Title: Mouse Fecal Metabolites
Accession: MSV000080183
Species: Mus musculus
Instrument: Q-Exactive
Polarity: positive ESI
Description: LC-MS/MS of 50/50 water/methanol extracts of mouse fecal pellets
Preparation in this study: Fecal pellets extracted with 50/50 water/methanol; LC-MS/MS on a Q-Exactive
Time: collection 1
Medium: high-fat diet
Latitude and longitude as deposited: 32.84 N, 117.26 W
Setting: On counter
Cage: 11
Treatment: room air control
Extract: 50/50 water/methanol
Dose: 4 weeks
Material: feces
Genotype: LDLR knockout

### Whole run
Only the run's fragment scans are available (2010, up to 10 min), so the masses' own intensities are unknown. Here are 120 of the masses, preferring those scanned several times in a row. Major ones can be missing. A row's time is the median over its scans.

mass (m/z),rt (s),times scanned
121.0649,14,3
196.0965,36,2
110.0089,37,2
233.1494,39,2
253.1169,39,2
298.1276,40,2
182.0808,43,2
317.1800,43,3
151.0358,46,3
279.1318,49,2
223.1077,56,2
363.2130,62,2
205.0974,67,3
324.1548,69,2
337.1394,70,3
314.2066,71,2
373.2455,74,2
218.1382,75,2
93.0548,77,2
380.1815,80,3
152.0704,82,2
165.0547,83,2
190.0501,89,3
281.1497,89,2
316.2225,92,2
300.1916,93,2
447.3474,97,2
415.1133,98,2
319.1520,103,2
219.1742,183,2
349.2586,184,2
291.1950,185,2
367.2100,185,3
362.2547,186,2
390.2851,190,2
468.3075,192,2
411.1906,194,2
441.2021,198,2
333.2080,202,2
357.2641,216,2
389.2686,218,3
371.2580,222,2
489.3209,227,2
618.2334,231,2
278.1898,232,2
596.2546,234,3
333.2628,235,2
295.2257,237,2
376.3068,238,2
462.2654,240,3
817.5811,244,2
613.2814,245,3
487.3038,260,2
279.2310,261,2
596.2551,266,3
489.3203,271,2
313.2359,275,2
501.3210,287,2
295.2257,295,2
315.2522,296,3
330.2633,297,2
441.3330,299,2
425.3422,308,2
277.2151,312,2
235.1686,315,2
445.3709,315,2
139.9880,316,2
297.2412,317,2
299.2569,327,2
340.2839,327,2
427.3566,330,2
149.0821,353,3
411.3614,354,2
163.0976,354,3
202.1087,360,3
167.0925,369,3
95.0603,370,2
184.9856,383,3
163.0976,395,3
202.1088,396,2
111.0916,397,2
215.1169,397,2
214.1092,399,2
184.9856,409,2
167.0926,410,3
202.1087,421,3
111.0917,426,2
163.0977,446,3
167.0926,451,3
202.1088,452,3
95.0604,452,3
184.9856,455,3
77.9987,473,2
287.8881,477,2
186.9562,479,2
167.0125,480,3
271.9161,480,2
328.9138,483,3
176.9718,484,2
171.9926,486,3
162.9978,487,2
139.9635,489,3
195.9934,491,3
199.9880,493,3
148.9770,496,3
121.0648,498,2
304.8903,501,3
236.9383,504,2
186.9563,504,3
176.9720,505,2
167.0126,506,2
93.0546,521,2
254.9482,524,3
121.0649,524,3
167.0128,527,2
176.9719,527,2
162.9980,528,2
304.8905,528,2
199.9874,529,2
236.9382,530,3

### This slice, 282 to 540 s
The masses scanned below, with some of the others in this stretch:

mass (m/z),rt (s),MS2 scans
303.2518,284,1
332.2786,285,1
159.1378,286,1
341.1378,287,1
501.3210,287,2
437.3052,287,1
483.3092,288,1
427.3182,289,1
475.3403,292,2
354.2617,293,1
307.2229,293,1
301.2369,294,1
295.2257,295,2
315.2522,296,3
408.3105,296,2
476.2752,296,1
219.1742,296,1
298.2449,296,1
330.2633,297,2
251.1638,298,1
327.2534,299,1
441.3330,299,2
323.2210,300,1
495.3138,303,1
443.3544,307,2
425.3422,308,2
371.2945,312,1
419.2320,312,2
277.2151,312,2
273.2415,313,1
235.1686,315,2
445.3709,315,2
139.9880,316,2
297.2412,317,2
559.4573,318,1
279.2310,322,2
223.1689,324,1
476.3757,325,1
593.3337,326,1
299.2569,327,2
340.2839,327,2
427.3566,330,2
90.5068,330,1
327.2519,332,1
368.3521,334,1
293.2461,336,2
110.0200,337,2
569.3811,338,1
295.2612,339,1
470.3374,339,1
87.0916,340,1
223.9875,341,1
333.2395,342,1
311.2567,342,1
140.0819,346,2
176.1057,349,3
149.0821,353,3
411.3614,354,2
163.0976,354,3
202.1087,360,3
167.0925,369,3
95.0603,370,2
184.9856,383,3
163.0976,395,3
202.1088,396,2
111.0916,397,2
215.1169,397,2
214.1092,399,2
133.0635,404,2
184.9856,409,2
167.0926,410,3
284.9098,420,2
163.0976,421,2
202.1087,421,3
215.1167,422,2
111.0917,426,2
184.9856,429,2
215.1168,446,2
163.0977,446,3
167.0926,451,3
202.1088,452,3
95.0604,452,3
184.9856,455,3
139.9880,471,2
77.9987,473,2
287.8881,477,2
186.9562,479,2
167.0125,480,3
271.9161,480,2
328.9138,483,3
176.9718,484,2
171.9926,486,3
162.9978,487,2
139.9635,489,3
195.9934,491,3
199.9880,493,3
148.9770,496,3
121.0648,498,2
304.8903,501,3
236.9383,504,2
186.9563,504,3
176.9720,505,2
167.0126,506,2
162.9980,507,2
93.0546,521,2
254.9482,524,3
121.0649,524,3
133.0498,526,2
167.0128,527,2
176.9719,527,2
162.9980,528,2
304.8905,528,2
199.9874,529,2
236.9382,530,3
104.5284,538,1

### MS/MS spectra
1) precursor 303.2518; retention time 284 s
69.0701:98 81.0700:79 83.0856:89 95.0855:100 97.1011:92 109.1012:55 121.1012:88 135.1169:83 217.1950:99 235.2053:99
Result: Level 3: related to the [M+H]+ ion of Nephrosteranic acid, CCCCCCCCCCCC1OC(=O)C(C)C1C(=O)O, with +H4 (+4.0313 Da). So [M+H]+ of C17H34O4. The link is tentative.
Annotated peaks:
- 69.0701: C5H9+
- 81.0700: C6H9+
- 83.0856: C6H11+
- 95.0855: C7H11+
- 97.1011: C7H13+
- 109.1012: C8H13+
- 121.1012: C9H13+
- 135.1169: C10H15+
- 217.1950: C16H25+
- 235.2053: C16H27O+

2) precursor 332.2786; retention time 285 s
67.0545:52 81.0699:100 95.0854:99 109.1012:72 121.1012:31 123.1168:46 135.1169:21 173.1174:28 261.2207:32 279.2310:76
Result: Ion C18H38NO4+, likely [M+NH4]+ of C18H34O4; structure open.
Annotated peaks:
- 67.0545: C5H7+
- 81.0699: C6H9+
- 95.0854: C7H11+
- 109.1012: C8H13+
- 121.1012: C9H13+
- 123.1168: C9H15+
- 135.1169: C10H15+
- 173.1174: C9H17O3+ (C9H21NO lost)
- 261.2207: C18H29O+
- 279.2310: C18H31O2+ (2 H2O + NH3 lost)

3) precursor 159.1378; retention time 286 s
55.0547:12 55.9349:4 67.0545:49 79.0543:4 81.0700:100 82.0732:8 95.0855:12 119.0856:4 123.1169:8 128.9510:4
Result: Ion C9H19O2+, likely [M+H]+ of C9H18O2; structure open.
Annotated peaks:
- 55.0547: C4H7+ (C5H12O2 lost)
- 67.0545: C5H7+
- 81.0700: C6H9+
- 95.0855: C7H11+
- 123.1169: C9H15+ (2 H2O lost)
Ranked candidates for C9H18O2 [M+H]+:
- 9-hydroxynonan-2-one, CC(=O)CCCCCCCO, p=11%
- 2-cyclohexylpropane-1,3-diol, OCC(CO)C1CCCCC1, p=4%
- something else, p=85%

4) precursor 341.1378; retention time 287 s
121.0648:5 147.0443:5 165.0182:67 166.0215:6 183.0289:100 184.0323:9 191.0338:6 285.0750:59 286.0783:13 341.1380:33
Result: Tentative: 8-Prenylnaringenin (C20H20O5, [M+H]+), CC(C)=CCc1c(O)cc(O)c2c1OC(c1ccc(O)cc1)CC2=O, or a close isomer. The spectrum does not separate it from 6-Prenylnaringenin (CC(C)=CCc1c(O)cc2c(c1O)C(=O)CC(c1ccc(O)cc1)O2). (Phenylpropanoids and polyketides > Flavonoids).
Annotated peaks:
- 121.0648: C8H9O+
- 147.0443: C9H7O2+ (C11H14O3 lost)
- 165.0182: C8H5O4+ (C12H16O lost)
- 183.0289: C8H7O5+ (C12H14 lost)
- 191.0338: C10H7O4+ (C10H14O lost)
- 285.0750: C16H13O5+ (C4H8 lost)
- 341.1380: precursor

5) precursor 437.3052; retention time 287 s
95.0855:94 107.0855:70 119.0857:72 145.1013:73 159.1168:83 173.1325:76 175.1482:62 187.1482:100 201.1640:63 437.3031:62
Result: Composition C29H41O3+; not identified further.
Annotated peaks:
- 95.0855: C7H11+
- 107.0855: C8H11+
- 119.0857: C9H11+
- 145.1013: C11H13+
- 159.1168: C12H15+
- 173.1325: C13H17+
- 175.1482: C13H19+
- 187.1482: C14H19+
- 201.1640: C15H21+
- 437.3031: precursor

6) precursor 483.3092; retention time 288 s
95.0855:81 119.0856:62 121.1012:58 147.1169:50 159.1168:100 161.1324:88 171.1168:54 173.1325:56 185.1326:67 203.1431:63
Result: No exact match. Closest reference: Arjungenin, CC1(C)CCC2(C(=O)O)CCC3(C)C(=CCC4C5(C)CC(O)C(O)C(C)(CO)C5CCC43C)C2C1O ([M+H-H2O]+ 487.3418), shifted by -4.0313 (-H4). That gives C30H43O5+. The formula is firmer than the structure.
Annotated peaks:
- 95.0855: C7H11+
- 119.0856: C9H11+
- 121.1012: C9H13+
- 147.1169: C11H15+
- 159.1168: C12H15+
- 161.1324: C12H17+
- 171.1168: C13H15+
- 173.1325: C13H17+
- 185.1326: C14H17+

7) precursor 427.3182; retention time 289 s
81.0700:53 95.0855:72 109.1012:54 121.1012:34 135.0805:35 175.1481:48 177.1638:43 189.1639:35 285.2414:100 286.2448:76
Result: Composition C28H43O3+; not identified further.
Annotated peaks:
- 81.0700: C6H9+
- 95.0855: C7H11+
- 109.1012: C8H13+
- 121.1012: C9H13+
- 135.0805: C9H11O+
- 175.1481: C13H19+
- 177.1638: C13H21+
- 189.1639: C14H21+
- 285.2414: C17H33O3+ (C11H10 lost)

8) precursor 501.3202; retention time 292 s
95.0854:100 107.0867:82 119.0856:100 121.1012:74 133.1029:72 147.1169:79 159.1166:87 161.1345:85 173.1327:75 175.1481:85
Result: Ion C30H45O6+, likely [M+H]+ of C30H44O6; structure open.
Annotated peaks:
- 95.0854: C7H11+
- 107.0867: C8H11+
- 119.0856: C9H11+
- 121.1012: C9H13+
- 147.1169: C11H15+
- 159.1166: C12H15+
- 173.1327: C13H17+
- 175.1481: C13H19+
Ranked candidates for C30H44O6 [M+H]+:
- Diospyric acid a, C=C1CCC2(C(=O)O)CCC3(C)C(=CCC4C5(C)CCC(O)C(C)(C(=O)O)C5CCC43C)C2C1(C)O, p=8%
- CC1=C(C)C2C3=CCC4C5(C)CC(O)C(O)C(C)(C(=O)O)C5CCC4(C)C3(C)CCC2C(C(=O)O)C1, p=4%
- CC1CC(=O)C2(C)CCC3(C)C(=C(O)C(=O)C4C5(C)CCC(O)C(C)(C(=O)O)C5CCC43C)C2C1C, p=4%
- CC1(C)C=C2C3=CCC4C5(C)CC(O)C(O)C(C)(C(=O)O)C5CCC4(C)C3(C)CCC2(C(=O)O)CC1, p=3%
- something else, p=81%

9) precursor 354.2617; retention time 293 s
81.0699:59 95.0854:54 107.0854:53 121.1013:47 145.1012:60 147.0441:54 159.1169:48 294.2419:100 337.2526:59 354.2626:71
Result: Composition C20H36NO4+; not identified further.
Annotated peaks:
- 81.0699: C6H9+
- 95.0854: C7H11+
- 107.0854: C8H11+
- 121.1013: C9H13+
- 145.1012: C11H13+
- 147.0441: C9H7O2+
- 159.1169: C12H15+
- 294.2419: C18H32NO2+ (C2H4O2 lost)
- 354.2626: precursor

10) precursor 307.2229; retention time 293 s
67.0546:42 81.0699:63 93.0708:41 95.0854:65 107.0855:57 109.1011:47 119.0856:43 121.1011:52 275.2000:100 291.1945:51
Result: Composition C19H31O3+; not identified further.
Annotated peaks:
- 67.0546: C5H7+
- 81.0699: C6H9+
- 93.0708: C7H9+
- 95.0854: C7H11+
- 107.0855: C8H11+
- 109.1011: C8H13+ (C11H18O3 lost)
- 119.0856: C9H11+ (C10H20O3 lost)
- 121.1011: C9H13+ (C10H18O3 lost)
- 275.2000: C18H27O2+ (CH4O lost)
- 291.1945: C18H27O3+ (CH4 lost)
Ranked candidates for C19H30O3 [M+H]+:
- CCC=CCC1C(=O)C=CC1CCCCCCCC(=O)OC, p=10%
- something else, p=90%

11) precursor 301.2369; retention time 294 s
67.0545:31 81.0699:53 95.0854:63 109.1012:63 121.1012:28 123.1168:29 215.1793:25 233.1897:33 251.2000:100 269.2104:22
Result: Ion C17H33O4+, likely [M+H]+ of C17H32O4; structure open. Likely class: Fatty Acyls.
Annotated peaks:
- 67.0545: C5H7+
- 81.0699: C6H9+
- 95.0854: C7H11+
- 109.1012: C8H13+ (C9H20O4 lost)
- 121.1012: C9H13+
- 123.1168: C9H15+ (C8H18O4 lost)
- 215.1793: C16H23+
- 233.1897: C16H25O+
- 251.2000: C16H27O2+
- 269.2104: C16H29O3+ (CH4O lost)
Ranked candidates for C17H32O4 [M+H]+:
- methyl 16-hydroxy-9-oxohexadecanoate, COC(=O)CCCCCCCC(=O)CCCCCCCO, p=49%
- methyl 16-hydroxy-8-oxohexadecanoate, COC(=O)CCCCCCC(=O)CCCCCCCCO, p=5%
- something else, p=46%

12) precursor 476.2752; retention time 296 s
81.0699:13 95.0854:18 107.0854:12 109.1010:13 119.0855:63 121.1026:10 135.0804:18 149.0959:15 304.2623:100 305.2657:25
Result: Tentatively GP-NAE 18:3, CCC=CCC=CCC=CCCCCCCCC(=O)NCCOP(=O)(O)OCC(O)CO or a related isomer (C23H42NO7P, [M+H]+). Likely class: Glycerophospholipids. A better scan would help confirm this.
Annotated peaks:
- 81.0699: C6H9+
- 95.0854: C7H11+
- 107.0854: C8H11+
- 109.1010: C8H13+
- 119.0855: C9H11+
- 135.0804: C9H11O+
- 149.0959: C10H13O+
- 304.2623: C20H34NO+ (C3H9O6P lost)

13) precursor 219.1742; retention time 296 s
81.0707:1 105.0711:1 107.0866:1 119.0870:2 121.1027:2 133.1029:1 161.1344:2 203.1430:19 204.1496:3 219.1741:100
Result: Composition C15H23O+; not identified further.
Annotated peaks:
- 81.0707: C6H9+ (C9H14O lost)
- 105.0711: C8H9+ (C7H14O lost)
- 107.0866: C8H11+ (C7H12O lost)
- 203.1430: C14H19O+ (CH4 lost)
- 219.1741: precursor

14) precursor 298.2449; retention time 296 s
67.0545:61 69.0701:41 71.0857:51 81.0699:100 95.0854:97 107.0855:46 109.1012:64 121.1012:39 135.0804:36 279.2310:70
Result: Tentative composition C18H33O3+. The selected precursor is its M+1 isotope peak.

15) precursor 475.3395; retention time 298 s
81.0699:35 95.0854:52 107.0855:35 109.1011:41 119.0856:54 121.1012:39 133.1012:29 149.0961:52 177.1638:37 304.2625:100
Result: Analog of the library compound (CC(C(O)C=CC(C)(C)O)C1CCC2(C)C3C(=O)C=C4C(CCC(O)C4(C)C)C3(C)CCC12C); mass difference +1.9793, +O -CH2. Formula C29H46O5, [M+H]+. The link is tentative.
Annotated peaks:
- 81.0699: C6H9+
- 95.0854: C7H11+
- 107.0855: C8H11+
- 109.1011: C8H13+
- 119.0856: C9H11+
- 121.1012: C9H13+
- 133.1012: C10H13+
- 149.0961: C10H13O+

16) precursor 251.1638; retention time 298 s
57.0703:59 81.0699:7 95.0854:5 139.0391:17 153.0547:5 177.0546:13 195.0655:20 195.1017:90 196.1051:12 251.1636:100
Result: Tentative: 3,5-Di-Tert-Butyl-4-Hydroxybenzoic Acid (C15H22O3, [M+H]+), CC(C)(C)c1cc(C(=O)O)cc(C(C)(C)C)c1O, or a close isomer. Compound class: Benzenoids > Benzene and substituted derivatives.
Annotated peaks:
- 57.0703: C4H9+ (C11H14O3 lost)
- 139.0391: C7H7O3+ (C8H16 lost)
- 195.1017: C11H15O3+ (C4H8 lost)
- 251.1636: precursor

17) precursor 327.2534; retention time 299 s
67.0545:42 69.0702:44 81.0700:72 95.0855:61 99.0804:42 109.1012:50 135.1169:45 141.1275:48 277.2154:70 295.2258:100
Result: Ion C19H35O4+, likely [M+H]+ of C19H34O4; structure open. Likely class: Fatty Acyls.
Annotated peaks:
- 67.0545: C5H7+
- 69.0702: C5H9+
- 81.0700: C6H9+
- 95.0855: C7H11+
- 99.0804: C6H11O+
- 109.1012: C8H13+
- 135.1169: C10H15+ (C9H20O4 lost)
- 141.1275: C9H17O+ (C10H18O3 lost)
- 277.2154: C18H29O2+
- 295.2258: C18H31O3+ (CH4O lost)

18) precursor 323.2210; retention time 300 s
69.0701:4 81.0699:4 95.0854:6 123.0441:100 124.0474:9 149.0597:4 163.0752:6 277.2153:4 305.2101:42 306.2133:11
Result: Composition C19H31O4+; not identified further.
Annotated peaks:
- 81.0699: C6H9+
- 95.0854: C7H11+
- 123.0441: C7H7O2+
- 163.0752: C10H11O2+ (C9H20O2 lost)
- 305.2101: C19H29O3+ (H2O lost)

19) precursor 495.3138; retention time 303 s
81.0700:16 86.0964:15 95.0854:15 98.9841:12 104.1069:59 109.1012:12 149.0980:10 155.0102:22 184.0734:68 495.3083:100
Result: Low-mass fragments fit 109.1012 C8H13+, 104.1069 C5H14NO+, 95.0854 C7H11+, 86.0964 C5H12N+, 81.0700 C6H9+.

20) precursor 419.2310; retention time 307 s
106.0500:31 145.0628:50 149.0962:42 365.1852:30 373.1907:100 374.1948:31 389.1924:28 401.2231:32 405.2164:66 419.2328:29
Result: Formula candidates: C18H35N4O5S+ 0.16. Mass differences fit H2O to 401.2231, C2H6O to 373.1907. Low-mass fragments fit 106.0500 C3H8NO3+.

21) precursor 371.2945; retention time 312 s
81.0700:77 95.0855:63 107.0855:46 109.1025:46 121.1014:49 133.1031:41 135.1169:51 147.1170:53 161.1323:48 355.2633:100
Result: Low-mass fragments fit 161.1323 C12H17+, 147.1170 C11H15+, 135.1169 C10H15+, 121.1014 C9H13+, 109.1025 C8H13+, 107.0855 C8H11+, 95.0855 C7H11+, 81.0700 C6H9+.

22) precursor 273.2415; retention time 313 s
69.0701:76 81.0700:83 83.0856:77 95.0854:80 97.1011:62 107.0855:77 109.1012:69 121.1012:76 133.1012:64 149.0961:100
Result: Ion C16H33O3+, likely [M+H]+ of C16H32O3; structure open. Likely class: Fatty Acyls.
Annotated peaks:
- 69.0701: C5H9+
- 81.0700: C6H9+
- 83.0856: C6H11+ (C10H22O3 lost)
- 95.0854: C7H11+
- 97.1011: C7H13+ (C9H20O3 lost)
- 107.0855: C8H11+
- 109.1012: C8H13+
- 121.1012: C9H13+
- 133.1012: C10H13+

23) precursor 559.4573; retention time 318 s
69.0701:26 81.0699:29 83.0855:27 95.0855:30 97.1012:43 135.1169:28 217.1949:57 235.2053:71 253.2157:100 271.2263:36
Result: Tentative composition C32H63O7+.
Annotated peaks:
- 69.0701: C5H9+
- 81.0699: C6H9+
- 83.0855: C6H11+
- 95.0855: C7H11+
- 97.1012: C7H13+
- 135.1169: C10H15+
- 217.1949: C16H25+
- 235.2053: C16H27O+
- 253.2157: C16H29O2+
- 271.2263: C16H31O3+
Ranked candidates for C32H62O7 [M+H]+:
- O=C(O)CCCCCCCCC(O)CCCCCCOC(=O)CCCCCCCCC(O)CCCCCCO, p=7%
- O=C(O)CCCCCCCCC(CCCCCCO)OC(=O)CCCCCCCCC(O)CCCCCCO, p=6%
- something else, p=87%

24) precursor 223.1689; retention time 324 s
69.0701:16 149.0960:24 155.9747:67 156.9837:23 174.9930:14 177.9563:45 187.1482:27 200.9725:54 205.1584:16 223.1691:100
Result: Composition C14H23O2+; not identified further.

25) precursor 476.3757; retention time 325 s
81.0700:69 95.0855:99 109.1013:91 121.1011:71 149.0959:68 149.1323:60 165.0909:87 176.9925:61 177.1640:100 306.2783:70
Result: Tentative composition C29H50NO4+. This ion alone may not settle the call.
Annotated peaks:
- 81.0700: C6H9+
- 95.0855: C7H11+
- 109.1013: C8H13+
- 121.1011: C9H13+
- 149.0959: C10H13O+
- 149.1323: C11H17+
- 165.0909: C10H13O2+
- 177.1640: C13H21+
- 306.2783: C20H36NO+ (C9H14O3 lost)

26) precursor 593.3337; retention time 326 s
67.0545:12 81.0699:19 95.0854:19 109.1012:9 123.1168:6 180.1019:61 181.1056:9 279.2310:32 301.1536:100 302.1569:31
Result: Composition C33H45N4O6+; not identified further. Likely class: Tetrapyrroles and derivatives. A better scan would help confirm this.
Annotated peaks:
- 67.0545: C5H7+
- 81.0699: C6H9+
- 95.0854: C7H11+
- 109.1012: C8H13+
- 123.1168: C9H15+
- 180.1019: C10H14NO2+
- 279.2310: C18H31O2+
- 301.1536: C17H21N2O3+

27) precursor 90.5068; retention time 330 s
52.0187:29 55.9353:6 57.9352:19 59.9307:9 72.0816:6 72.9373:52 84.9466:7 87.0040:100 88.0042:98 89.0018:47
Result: No annotation.

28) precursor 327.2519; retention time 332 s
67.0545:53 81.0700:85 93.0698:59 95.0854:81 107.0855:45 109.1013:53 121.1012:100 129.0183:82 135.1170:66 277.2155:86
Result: Ion C19H35O4+, likely [M+H]+ of C19H34O4; structure open. Likely class: Fatty Acyls.
Annotated peaks:
- 67.0545: C5H7+
- 81.0700: C6H9+
- 93.0698: C7H9+
- 95.0854: C7H11+
- 107.0855: C8H11+
- 109.1013: C8H13+
- 121.1012: C9H13+
- 129.0183: C5H5O4+ (C14H30 lost)
- 135.1170: C10H15+ (C9H20O4 lost)
- 277.2155: C18H29O2+

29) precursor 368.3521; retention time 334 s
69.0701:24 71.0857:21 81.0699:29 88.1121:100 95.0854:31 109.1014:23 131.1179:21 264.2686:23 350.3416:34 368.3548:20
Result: Tentative composition C23H46NO2+. The call may need more than this one scan.
Annotated peaks:
- 69.0701: C5H9+
- 71.0857: C5H11+
- 81.0699: C6H9+
- 88.1121: C5H14N+
- 95.0854: C7H11+
- 109.1014: C8H13+
- 264.2686: C18H34N+ (C5H12O2 lost)
- 350.3416: C23H44NO+ (H2O lost)
- 368.3548: precursor

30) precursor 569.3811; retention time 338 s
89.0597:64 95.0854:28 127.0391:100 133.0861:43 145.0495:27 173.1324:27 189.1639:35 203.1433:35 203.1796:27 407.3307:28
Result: Tentative composition C35H53O6+.
Annotated peaks:
- 95.0854: C7H11+
- 127.0391: C6H7O3+
- 145.0495: C6H9O4+
- 173.1324: C13H17+
- 189.1639: C14H21+
- 203.1433: C14H19O+
- 203.1796: C15H23+
- 407.3307: C29H43O+ (C6H10O5 lost)

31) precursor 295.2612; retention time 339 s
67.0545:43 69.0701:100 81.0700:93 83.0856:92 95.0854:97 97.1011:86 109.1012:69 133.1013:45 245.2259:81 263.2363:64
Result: A weak lead: FA 18:1;O methyl ester, C19H36O3, [M+H-H2O]+.
Annotated peaks:
- 67.0545: C5H7+
- 69.0701: C5H9+
- 81.0700: C6H9+
- 83.0856: C6H11+
- 95.0854: C7H11+
- 97.1011: C7H13+ (C12H22O2 lost)
- 109.1012: C8H13+ (C11H22O2 lost)
- 133.1013: C10H13+
- 245.2259: C18H29+
- 263.2363: C18H31O+ (CH4O lost)

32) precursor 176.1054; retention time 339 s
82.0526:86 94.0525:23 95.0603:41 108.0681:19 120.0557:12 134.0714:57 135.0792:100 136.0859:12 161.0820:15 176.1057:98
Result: Tentative composition C11H14NO+. This ion alone may not settle the call.

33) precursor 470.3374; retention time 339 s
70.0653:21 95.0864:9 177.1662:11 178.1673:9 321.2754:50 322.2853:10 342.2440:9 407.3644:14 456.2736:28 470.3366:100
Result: Low-mass fragments fit 95.0864 C7H11+, 70.0653 C4H8N+.

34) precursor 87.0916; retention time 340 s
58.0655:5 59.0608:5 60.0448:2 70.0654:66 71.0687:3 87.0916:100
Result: [M+H]+ of C4H10N2; best candidate, uncertain: Piperazine, C1CNCCN1.
Annotated peaks:
- 58.0655: C3H8N+ (CH3N lost)
- 59.0608: C2H7N2+ (C2H4 lost)
- 70.0654: C4H8N+ (NH3 lost)
- 87.0916: precursor
Ranked candidates for C4H10N2 [M+H]+:
- Piperazine, C1CNCCN1, p=70%
- pyrrolidin-3-amine, NC1CCNC1, p=4%
- something else, p=26%

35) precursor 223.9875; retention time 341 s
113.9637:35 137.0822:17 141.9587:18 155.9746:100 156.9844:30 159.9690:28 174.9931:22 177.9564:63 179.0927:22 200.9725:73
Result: Likely inorganic or metal-containing ion.

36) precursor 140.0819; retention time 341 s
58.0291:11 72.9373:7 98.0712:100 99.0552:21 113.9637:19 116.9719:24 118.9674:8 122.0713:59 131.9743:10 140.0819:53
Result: Ion C6H10N3O+, likely [M+H]+ of C6H9N3O; structure open.
Annotated peaks:
- 58.0291: C2H4NO+ (C4H6N2 lost)
- 98.0712: C4H8N3+ (C2H2O lost)
- 99.0552: C4H7N2O+ (C2H3N lost)
- 122.0713: C6H8N3+ (H2O lost)
- 140.0819: precursor

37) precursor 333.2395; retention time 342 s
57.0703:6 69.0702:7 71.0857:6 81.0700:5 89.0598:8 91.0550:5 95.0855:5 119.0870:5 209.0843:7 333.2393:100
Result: Ion C19H34NaO3+, likely [M+Na]+ of C19H34O3; structure open.
Annotated peaks:
- 57.0703: C4H9+
- 69.0702: C5H9+
- 71.0857: C5H11+
- 81.0700: C6H9+
- 91.0550: C7H7+
- 95.0855: C7H11+
- 333.2393: precursor

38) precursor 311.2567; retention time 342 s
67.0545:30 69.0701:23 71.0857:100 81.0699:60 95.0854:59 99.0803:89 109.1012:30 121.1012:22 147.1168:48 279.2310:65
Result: Elutes with scan 37, and the two masses fit one molecule, C19H34O3, as [M+Na]+ there and [M+H]+ here. A weak lead: FA 18:2;O methyl ester, C19H34O3, [M+H]+.
Annotated peaks:
- 67.0545: C5H7+
- 69.0701: C5H9+
- 71.0857: C5H11+
- 81.0699: C6H9+
- 95.0854: C7H11+
- 99.0803: C6H11O+
- 109.1012: C8H13+
- 121.1012: C9H13+ (C10H22O3 lost)
- 147.1168: C11H15+
- 279.2310: C18H31O2+ (CH4O lost)

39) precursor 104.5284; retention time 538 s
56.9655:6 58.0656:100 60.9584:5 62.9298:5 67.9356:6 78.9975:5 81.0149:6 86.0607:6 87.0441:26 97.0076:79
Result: Unknown.

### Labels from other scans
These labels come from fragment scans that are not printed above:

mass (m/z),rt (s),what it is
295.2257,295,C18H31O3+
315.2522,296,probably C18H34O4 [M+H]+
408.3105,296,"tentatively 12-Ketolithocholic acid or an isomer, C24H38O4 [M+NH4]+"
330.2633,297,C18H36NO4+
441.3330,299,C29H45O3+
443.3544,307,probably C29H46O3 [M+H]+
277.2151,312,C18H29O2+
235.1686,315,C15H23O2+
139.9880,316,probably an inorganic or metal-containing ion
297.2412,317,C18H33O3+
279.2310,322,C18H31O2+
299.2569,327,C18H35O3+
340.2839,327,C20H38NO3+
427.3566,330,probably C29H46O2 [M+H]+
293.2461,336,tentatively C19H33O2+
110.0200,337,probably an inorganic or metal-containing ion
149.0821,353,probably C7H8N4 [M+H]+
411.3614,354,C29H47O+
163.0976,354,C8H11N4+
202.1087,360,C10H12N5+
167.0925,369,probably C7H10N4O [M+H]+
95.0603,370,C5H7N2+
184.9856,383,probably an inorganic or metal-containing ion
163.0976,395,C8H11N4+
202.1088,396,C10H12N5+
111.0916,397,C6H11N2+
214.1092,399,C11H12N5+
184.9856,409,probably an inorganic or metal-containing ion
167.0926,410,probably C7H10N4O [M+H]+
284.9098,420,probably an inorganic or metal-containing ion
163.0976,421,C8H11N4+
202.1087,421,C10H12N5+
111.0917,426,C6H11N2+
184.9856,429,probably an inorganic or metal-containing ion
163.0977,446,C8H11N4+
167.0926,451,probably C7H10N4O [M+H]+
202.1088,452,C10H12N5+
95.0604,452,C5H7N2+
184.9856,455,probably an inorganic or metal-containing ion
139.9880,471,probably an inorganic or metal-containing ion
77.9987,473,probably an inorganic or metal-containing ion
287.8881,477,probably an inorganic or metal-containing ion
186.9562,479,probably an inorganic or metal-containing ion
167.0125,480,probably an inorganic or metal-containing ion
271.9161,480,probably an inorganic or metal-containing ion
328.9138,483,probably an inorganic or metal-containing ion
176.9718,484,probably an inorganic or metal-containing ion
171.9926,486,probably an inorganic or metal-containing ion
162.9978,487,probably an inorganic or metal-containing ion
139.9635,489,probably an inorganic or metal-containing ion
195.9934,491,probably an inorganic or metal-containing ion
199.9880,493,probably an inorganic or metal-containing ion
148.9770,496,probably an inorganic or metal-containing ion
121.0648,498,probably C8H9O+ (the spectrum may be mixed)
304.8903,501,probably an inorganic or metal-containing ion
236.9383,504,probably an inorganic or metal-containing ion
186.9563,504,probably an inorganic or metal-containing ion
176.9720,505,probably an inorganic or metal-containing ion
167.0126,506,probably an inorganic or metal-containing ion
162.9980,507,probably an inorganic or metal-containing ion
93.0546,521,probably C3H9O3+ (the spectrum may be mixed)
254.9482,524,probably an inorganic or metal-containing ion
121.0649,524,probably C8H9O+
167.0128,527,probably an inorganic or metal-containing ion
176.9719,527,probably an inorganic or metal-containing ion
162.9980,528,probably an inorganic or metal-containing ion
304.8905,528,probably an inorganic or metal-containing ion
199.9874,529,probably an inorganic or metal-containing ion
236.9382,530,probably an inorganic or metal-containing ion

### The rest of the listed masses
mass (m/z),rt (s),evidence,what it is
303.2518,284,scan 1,probably C17H34O4 [M+H]+
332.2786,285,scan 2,probably C18H34O4 [M+NH4]+
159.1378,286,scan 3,probably C9H18O2 [M+H]+
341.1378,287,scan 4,"tentatively 8-Prenylnaringenin or an isomer, C20H20O5 [M+H]+"
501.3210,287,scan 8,probably C30H44O6 [M+H]+
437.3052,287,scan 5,C29H41O3+
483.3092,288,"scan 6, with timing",probably [M+H-H2O]+ of the molecule that gives 501.3210 (C30H44O6)
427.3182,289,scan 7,C28H43O3+
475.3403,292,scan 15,probably C29H46O5 [M+H]+
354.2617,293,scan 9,C20H36NO4+
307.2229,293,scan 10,C19H31O3+
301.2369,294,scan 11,probably C17H32O4 [M+H]+
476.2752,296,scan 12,"tentatively GP-NAE 18:3 or an isomer, C23H42NO7P [M+H]+"
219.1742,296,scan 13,C15H23O+
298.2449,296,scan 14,perhaps an isotope peak of C18H33O3+
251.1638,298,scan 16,"tentatively 3,5-Di-Tert-Butyl-4-Hydroxybenzoic Acid or an isomer, C15H22O3 [M+H]+, usually a lab contaminant"
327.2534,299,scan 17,probably C19H34O4 [M+H]+
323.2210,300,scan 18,C19H31O4+
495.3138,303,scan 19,unassigned
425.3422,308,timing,probably [M+H-H2O]+ of the molecule that gives 443.3544 (C29H46O3)
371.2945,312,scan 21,unassigned
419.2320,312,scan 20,unassigned
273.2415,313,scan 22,probably C16H32O3 [M+H]+
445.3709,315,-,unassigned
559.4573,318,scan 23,tentatively C32H63O7+
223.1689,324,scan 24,probably C14H23O2+
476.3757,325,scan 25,tentatively C29H50NO4+
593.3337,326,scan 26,probably C33H45N4O6+
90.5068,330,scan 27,unassigned
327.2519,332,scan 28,probably C19H34O4 [M+H]+
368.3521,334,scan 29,tentatively C23H46NO2+
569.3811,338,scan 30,tentatively C35H53O6+
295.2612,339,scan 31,"tentatively FA 18:1;O methyl ester, C19H36O3 [M+H-H2O]+"
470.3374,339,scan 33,unassigned
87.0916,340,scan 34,"tentatively Piperazine, C4H10N2 [M+H]+"
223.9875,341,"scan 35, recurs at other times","probably an inorganic or metal-containing ion (perhaps background, or a peak's tail)"
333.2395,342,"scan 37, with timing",probably [M+Na]+ of the molecule that gives 311.2567 (tentatively FA 18:2;O methyl ester)
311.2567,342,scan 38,"tentatively FA 18:2;O methyl ester, C19H34O3 [M+H]+"
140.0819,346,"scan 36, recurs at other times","probably C6H9N3O [M+H]+ (perhaps background, or a peak's tail)"
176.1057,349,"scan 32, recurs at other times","tentatively C11H14NO+ (perhaps background, or a peak's tail)"
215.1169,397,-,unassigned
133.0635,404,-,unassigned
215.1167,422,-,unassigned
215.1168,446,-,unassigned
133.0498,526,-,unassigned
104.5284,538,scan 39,unassigned

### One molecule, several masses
- At 287 s, 2 masses probably come from one molecule, C30H44O6: 501.3210 [M+H]+ and 483.3092 [M+H-H2O]+.
- At 307 s, 2 masses probably come from one molecule, C29H46O3: 443.3544 [M+H]+ and 425.3422 [M+H-H2O]+.
- At 342 s, 2 masses probably come from one molecule, tentatively FA 18:2;O methyl ester (C19H34O3): 311.2567 [M+H]+ and 333.2395 [M+Na]+.